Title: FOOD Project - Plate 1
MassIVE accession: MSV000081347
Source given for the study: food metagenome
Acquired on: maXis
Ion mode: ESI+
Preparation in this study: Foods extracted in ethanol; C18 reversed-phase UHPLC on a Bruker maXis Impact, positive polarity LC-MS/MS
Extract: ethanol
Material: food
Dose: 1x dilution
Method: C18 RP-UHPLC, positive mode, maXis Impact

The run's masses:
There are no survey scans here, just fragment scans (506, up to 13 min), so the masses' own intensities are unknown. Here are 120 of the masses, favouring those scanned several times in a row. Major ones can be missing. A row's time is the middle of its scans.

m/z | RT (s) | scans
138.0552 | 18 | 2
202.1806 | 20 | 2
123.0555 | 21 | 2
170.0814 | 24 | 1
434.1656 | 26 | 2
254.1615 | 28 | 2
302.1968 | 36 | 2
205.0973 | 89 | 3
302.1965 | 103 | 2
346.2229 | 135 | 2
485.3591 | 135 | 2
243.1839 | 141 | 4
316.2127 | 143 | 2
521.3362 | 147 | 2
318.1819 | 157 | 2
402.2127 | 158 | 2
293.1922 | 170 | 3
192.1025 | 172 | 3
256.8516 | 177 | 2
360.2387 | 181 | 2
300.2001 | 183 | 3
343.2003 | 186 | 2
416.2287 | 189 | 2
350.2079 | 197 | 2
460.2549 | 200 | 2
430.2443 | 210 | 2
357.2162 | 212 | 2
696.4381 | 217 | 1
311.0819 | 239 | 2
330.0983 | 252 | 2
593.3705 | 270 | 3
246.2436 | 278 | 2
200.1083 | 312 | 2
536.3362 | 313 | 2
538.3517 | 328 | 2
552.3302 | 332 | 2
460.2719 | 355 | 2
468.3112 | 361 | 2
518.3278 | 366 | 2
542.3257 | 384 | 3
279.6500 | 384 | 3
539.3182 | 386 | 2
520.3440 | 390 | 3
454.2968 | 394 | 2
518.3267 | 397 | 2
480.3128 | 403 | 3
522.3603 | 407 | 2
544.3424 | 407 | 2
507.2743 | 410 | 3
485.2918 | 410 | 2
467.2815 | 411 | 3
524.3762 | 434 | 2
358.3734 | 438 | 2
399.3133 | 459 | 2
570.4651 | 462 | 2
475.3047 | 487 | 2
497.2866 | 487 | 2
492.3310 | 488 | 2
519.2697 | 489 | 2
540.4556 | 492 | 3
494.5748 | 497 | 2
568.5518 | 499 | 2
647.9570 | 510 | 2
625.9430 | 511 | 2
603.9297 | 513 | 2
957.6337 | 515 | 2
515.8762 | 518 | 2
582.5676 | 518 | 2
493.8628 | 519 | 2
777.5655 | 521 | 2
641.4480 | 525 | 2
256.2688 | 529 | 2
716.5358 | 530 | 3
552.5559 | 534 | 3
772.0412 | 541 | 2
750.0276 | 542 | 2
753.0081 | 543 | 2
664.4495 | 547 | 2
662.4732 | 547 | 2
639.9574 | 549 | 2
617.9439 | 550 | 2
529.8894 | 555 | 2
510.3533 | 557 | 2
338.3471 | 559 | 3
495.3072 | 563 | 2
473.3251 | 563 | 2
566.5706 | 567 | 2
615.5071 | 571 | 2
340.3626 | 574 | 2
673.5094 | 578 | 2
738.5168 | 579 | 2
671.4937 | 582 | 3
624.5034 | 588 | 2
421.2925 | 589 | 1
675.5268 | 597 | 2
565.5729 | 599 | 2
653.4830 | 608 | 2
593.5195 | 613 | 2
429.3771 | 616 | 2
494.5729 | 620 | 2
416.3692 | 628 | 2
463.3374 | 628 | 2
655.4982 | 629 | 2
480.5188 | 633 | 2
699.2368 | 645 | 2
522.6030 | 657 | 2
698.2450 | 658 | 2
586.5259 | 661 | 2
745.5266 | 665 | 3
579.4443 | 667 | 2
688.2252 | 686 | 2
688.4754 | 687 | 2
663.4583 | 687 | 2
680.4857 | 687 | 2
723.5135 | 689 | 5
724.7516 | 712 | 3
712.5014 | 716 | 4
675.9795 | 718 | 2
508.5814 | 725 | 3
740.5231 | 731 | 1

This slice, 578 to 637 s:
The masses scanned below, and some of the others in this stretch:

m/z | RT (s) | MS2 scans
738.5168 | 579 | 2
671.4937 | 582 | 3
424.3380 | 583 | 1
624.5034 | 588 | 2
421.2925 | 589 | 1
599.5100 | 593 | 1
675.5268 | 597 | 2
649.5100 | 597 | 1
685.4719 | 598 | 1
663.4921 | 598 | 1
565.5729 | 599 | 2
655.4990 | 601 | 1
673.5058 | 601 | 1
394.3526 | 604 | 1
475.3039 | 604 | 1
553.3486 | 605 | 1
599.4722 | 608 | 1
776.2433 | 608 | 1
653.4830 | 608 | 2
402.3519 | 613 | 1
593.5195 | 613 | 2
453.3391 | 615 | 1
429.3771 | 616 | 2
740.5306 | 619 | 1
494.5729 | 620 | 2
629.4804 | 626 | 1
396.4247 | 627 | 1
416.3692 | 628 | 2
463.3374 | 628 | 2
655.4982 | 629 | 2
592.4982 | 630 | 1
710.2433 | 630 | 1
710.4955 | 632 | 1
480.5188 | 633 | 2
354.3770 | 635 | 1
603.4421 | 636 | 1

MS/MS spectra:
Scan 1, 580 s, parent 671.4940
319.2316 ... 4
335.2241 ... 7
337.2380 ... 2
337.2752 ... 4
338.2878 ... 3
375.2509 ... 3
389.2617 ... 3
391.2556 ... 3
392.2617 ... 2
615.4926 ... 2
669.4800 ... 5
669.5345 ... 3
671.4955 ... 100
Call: Best ion formula, uncertain: C39H68NaO7+. Another ion of the same compound would help confirm this.

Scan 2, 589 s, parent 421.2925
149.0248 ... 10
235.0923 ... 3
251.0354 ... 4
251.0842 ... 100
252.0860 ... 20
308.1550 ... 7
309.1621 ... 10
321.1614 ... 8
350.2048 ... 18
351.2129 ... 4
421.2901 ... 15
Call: Likely formula C27H36N2O2 ([M+H]+, ion C27H37N2O2+).
Possible structures for C27H36N2O2 [M+H]+ (probability): 12% CCCCCCCCNc1ccc(NCCCCC)c2c1C(=O)c1ccccc1C2=O (in silico) | 9% 1-(2-ethylhexylamino)-4-(pentylamino)anthracene-9,10-dione, CCCCCNc1ccc(NCC(CC)CCCC)c2c1C(=O)c1ccccc1C2=O | 79% something else

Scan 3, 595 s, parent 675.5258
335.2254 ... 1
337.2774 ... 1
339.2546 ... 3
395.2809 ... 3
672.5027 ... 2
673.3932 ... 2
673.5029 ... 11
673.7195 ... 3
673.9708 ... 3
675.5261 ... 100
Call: Formula candidates: C41H71O7+, score 0.09. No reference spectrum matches.

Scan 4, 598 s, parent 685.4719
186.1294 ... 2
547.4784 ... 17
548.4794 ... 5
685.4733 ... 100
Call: Likely formula C39H66O8 ([M+Na]+, ion C39H66NaO8+). Class: Cinnamic acids and derivatives. Another ion of the same compound would help confirm this.

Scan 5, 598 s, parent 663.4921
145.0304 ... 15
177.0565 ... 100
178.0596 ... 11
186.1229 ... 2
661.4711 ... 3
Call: Appears at about the same time as scan 4, and together they fit one molecule, C39H66O8, as [M+Na]+ there and [M+H]+ here. So this ion is probably C39H67O8+.
Possible structures for C39H66O8 [M+H]+ (probability): 46% COc1cc(C=CC(=O)OCCCCCCCCCCCCCCCCCCCCCCCCCC(=O)OCC(O)CO)ccc1O | 54% something else

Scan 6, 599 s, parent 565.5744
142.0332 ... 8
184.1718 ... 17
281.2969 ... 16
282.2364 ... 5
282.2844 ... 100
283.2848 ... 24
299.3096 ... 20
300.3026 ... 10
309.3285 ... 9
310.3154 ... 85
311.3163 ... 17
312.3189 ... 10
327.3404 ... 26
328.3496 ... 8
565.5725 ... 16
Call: The ion is C36H73N2O2+. A better scan would help confirm this. Some main peaks are unassigned, so the spectrum may be mixed.

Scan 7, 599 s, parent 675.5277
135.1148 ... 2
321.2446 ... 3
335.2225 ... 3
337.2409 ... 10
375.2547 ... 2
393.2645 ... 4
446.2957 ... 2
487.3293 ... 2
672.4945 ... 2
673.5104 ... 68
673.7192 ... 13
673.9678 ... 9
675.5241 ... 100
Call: Best ion formula, uncertain: C39H72NaO7+.

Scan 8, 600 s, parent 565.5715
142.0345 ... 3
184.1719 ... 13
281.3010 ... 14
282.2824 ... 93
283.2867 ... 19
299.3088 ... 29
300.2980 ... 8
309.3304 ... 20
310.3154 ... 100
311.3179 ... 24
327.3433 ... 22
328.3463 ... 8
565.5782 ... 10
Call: The ion is C36H73N2O2+.

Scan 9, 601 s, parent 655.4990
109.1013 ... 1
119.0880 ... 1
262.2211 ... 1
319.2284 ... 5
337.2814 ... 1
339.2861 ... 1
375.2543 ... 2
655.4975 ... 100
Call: Best ion formula, uncertain: C39H68NaO6+. A better scan would help confirm this.

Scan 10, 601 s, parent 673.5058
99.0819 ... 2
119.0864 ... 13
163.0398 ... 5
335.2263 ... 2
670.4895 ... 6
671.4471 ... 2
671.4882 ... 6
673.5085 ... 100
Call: Best ion formula, uncertain: C39H70NaO7+. Another ion of the same compound would help confirm this.

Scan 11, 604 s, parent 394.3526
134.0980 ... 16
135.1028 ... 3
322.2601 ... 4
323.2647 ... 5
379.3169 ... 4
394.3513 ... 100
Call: Tentatively DODPA, CC(C)(C)CC(C)(C)c1ccc(Nc2ccc(C(C)(C)CC(C)(C)C)cc2)cc1 (C28H43N, [M+H]+). Class: Benzene and substituted derivatives. A better scan would help confirm this.
Possible structures for C28H43N [M+H]+ (probability): 57% DODPA, CC(C)(C)CC(C)(C)c1ccc(Nc2ccc(C(C)(C)CC(C)(C)C)cc2)cc1 | 10% CCCCCC(C)(C)c1ccc(Nc2ccc(C(C)(C)CCCCC)cc2)cc1 | 3% CCC(C)(C)C(C)(C)c1ccc(Nc2ccc(C(C)(C)C(C)(C)CC)cc2)cc1 | 30% something else

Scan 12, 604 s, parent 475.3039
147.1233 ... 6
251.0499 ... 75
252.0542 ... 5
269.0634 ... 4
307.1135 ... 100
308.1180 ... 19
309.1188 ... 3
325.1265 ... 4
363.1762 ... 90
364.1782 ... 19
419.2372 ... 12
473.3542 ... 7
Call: Precursor loses C4H8 to 419.2372. Likely formula C28H43O4P ([M+H]+, ion C28H44O4P+). Class: Organic phosphoric acids and derivatives.

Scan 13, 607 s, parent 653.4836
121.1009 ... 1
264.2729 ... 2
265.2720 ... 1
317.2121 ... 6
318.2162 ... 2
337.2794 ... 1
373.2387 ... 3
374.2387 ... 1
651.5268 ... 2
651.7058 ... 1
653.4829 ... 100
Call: Best ion formula, uncertain: C39H66NaO6+.

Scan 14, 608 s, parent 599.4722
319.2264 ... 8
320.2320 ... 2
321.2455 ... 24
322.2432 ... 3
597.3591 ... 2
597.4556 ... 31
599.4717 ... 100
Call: Likely formula C36H64O5 ([M+Na]+, ion C36H64NaO5+).

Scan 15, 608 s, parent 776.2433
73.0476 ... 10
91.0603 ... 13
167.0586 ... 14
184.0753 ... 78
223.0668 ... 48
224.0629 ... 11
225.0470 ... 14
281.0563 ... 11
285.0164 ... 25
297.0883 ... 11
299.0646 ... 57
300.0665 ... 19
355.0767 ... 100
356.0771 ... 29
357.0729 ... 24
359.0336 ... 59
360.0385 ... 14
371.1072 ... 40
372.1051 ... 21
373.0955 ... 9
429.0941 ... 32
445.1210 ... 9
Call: Likely siloxane background ion.

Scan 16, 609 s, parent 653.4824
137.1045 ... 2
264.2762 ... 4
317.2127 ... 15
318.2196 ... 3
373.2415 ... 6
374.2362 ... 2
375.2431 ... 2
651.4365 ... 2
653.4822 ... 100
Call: Best ion formula, uncertain: C39H66NaO6+.

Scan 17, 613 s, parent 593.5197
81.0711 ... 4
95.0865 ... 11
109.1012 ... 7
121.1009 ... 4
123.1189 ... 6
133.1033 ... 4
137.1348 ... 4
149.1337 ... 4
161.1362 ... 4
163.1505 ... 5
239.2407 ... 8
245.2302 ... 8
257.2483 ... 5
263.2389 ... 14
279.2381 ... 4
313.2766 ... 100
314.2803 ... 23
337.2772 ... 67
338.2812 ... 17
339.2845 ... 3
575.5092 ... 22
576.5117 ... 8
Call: Precursor loses H2O to 575.5092. Best ion formula, uncertain: C37H69O5+.

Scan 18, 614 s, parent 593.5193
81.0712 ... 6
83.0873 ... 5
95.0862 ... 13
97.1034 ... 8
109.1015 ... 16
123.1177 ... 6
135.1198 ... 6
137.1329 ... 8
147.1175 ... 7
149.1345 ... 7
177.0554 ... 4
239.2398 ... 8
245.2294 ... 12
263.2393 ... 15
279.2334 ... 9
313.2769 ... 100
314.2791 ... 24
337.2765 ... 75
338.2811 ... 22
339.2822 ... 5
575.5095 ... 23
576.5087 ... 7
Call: Precursor loses H2O to 575.5095. Best ion formula, uncertain: C37H69O5+.

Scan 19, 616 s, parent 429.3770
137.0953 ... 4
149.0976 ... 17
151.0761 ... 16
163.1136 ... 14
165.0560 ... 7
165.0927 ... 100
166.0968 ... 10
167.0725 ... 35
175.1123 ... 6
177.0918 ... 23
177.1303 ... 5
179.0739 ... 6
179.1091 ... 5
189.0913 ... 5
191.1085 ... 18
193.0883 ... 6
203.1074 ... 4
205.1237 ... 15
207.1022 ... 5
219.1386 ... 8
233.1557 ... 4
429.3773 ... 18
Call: Best ion formula, uncertain: C29H49O2+.

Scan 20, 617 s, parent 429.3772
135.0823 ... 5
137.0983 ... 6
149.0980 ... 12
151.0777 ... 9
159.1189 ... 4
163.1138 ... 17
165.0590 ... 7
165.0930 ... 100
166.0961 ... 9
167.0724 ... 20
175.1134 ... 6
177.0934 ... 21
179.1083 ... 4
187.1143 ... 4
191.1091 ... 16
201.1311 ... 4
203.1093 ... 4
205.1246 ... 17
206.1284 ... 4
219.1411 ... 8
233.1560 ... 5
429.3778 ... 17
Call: Likely formula C29H48O2 ([M+H]+, ion C29H49O2+). Class: Prenol lipids.

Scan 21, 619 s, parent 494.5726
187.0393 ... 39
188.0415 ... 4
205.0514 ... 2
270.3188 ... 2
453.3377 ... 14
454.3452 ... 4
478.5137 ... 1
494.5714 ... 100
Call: Best ion formula, uncertain: C34H72N+. A better scan would help confirm this.

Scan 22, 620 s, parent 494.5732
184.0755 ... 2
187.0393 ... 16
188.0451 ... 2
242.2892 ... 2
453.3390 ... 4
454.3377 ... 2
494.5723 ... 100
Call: Best ion formula, uncertain: C34H72N+. A better scan would help confirm this.

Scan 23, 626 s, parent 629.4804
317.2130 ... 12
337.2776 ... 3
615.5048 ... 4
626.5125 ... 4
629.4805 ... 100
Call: Best ion formula, uncertain: C37H66NaO6+.

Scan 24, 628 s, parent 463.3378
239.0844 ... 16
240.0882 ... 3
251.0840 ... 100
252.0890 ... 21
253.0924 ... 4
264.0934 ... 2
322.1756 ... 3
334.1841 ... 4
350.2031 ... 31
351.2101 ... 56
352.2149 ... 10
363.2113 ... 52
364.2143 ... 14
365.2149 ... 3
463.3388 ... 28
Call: Tentatively 1,4-bis(octylamino)anthracene-9,10-dione, CCCCCCCCNc1ccc(NCCCCCCCC)c2c1C(=O)c1ccccc1C2=O or a related isomer (C30H42N2O2, [M+H]+). Class: Anthracenes.
Possible structures for C30H42N2O2 [M+H]+ (probability): 26% 1,4-bis(octylamino)anthracene-9,10-dione, CCCCCCCCNc1ccc(NCCCCCCCC)c2c1C(=O)c1ccccc1C2=O | 26% 1,4-bis(2-ethylhexylamino)anthracene-9,10-dione, CCCCC(CC)CNc1ccc(NCC(CC)CCCC)c2c1C(=O)c1ccccc1C2=O | 48% something else

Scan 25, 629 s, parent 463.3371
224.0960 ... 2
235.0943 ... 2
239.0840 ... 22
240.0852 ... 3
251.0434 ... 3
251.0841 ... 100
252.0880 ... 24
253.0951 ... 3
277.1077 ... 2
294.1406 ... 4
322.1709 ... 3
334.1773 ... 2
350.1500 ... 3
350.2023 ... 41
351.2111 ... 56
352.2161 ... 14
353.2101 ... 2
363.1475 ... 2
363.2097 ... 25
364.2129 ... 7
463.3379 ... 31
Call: Tentatively 1,4-bis(octylamino)anthracene-9,10-dione, CCCCCCCCNc1ccc(NCCCCCCCC)c2c1C(=O)c1ccccc1C2=O or a related isomer (C30H42N2O2, [M+H]+). Class: Anthracenes.
Possible structures for C30H42N2O2 [M+H]+ (probability): 26% 1,4-bis(octylamino)anthracene-9,10-dione, CCCCCCCCNc1ccc(NCCCCCCCC)c2c1C(=O)c1ccccc1C2=O | 26% 1,4-bis(2-ethylhexylamino)anthracene-9,10-dione, CCCCC(CC)CNc1ccc(NCC(CC)CCCC)c2c1C(=O)c1ccccc1C2=O | 48% something else

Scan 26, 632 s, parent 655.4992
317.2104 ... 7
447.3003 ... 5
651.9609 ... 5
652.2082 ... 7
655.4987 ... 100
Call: Best ion formula, uncertain: C39H68NaO6+. A better scan would help confirm this.

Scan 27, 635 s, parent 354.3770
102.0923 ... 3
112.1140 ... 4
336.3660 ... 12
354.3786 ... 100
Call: Precursor loses H2O to 336.3660. Best ion formula, uncertain: C23H48NO+.

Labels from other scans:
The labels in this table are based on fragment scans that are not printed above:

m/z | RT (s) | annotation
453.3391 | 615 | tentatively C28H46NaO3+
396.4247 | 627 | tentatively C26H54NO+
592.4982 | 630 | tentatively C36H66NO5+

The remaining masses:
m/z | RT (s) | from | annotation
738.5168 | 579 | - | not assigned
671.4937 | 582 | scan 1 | tentatively C39H68NaO7+
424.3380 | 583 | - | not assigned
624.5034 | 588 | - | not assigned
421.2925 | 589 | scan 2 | probably C27H36N2O2 [M+H]+
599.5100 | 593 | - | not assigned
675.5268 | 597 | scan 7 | tentatively C39H72NaO7+
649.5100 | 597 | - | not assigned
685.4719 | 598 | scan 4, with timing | probably [M+Na]+ of the molecule that gives 663.4921 (C39H66O8)
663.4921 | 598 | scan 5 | probably C39H66O8 [M+H]+
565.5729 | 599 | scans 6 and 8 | probably C36H73N2O2+ (the spectrum may be mixed)
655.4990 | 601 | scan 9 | tentatively C39H68NaO6+
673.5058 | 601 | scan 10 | tentatively C39H70NaO7+
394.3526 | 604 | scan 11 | tentatively DODPA, C28H43N [M+H]+, usually a lab contaminant
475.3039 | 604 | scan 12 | probably C28H43O4P [M+H]+
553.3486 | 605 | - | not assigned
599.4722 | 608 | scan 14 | probably C36H64O5 [M+Na]+
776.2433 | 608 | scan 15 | probably a siloxane background ion
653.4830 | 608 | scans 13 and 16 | tentatively C39H66NaO6+
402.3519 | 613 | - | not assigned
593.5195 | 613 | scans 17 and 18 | tentatively C37H69O5+
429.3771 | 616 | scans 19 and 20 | probably C29H48O2 [M+H]+
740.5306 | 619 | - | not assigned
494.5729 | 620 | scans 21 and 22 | tentatively C34H72N+
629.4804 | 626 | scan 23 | tentatively C37H66NaO6+
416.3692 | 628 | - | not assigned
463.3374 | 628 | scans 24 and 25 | tentatively 1,4-bis(octylamino)anthracene-9,10-dione or an isomer, C30H42N2O2 [M+H]+, usually a lab contaminant
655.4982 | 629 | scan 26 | tentatively C39H68NaO6+
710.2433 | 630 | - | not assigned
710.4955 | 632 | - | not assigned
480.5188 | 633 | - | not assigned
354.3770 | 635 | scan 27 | tentatively C23H48NO+
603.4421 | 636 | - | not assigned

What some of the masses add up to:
- At 598 s, 2 masses probably come from one molecule, C39H66O8: 663.4921 [M+H]+ and 685.4719 [M+Na]+.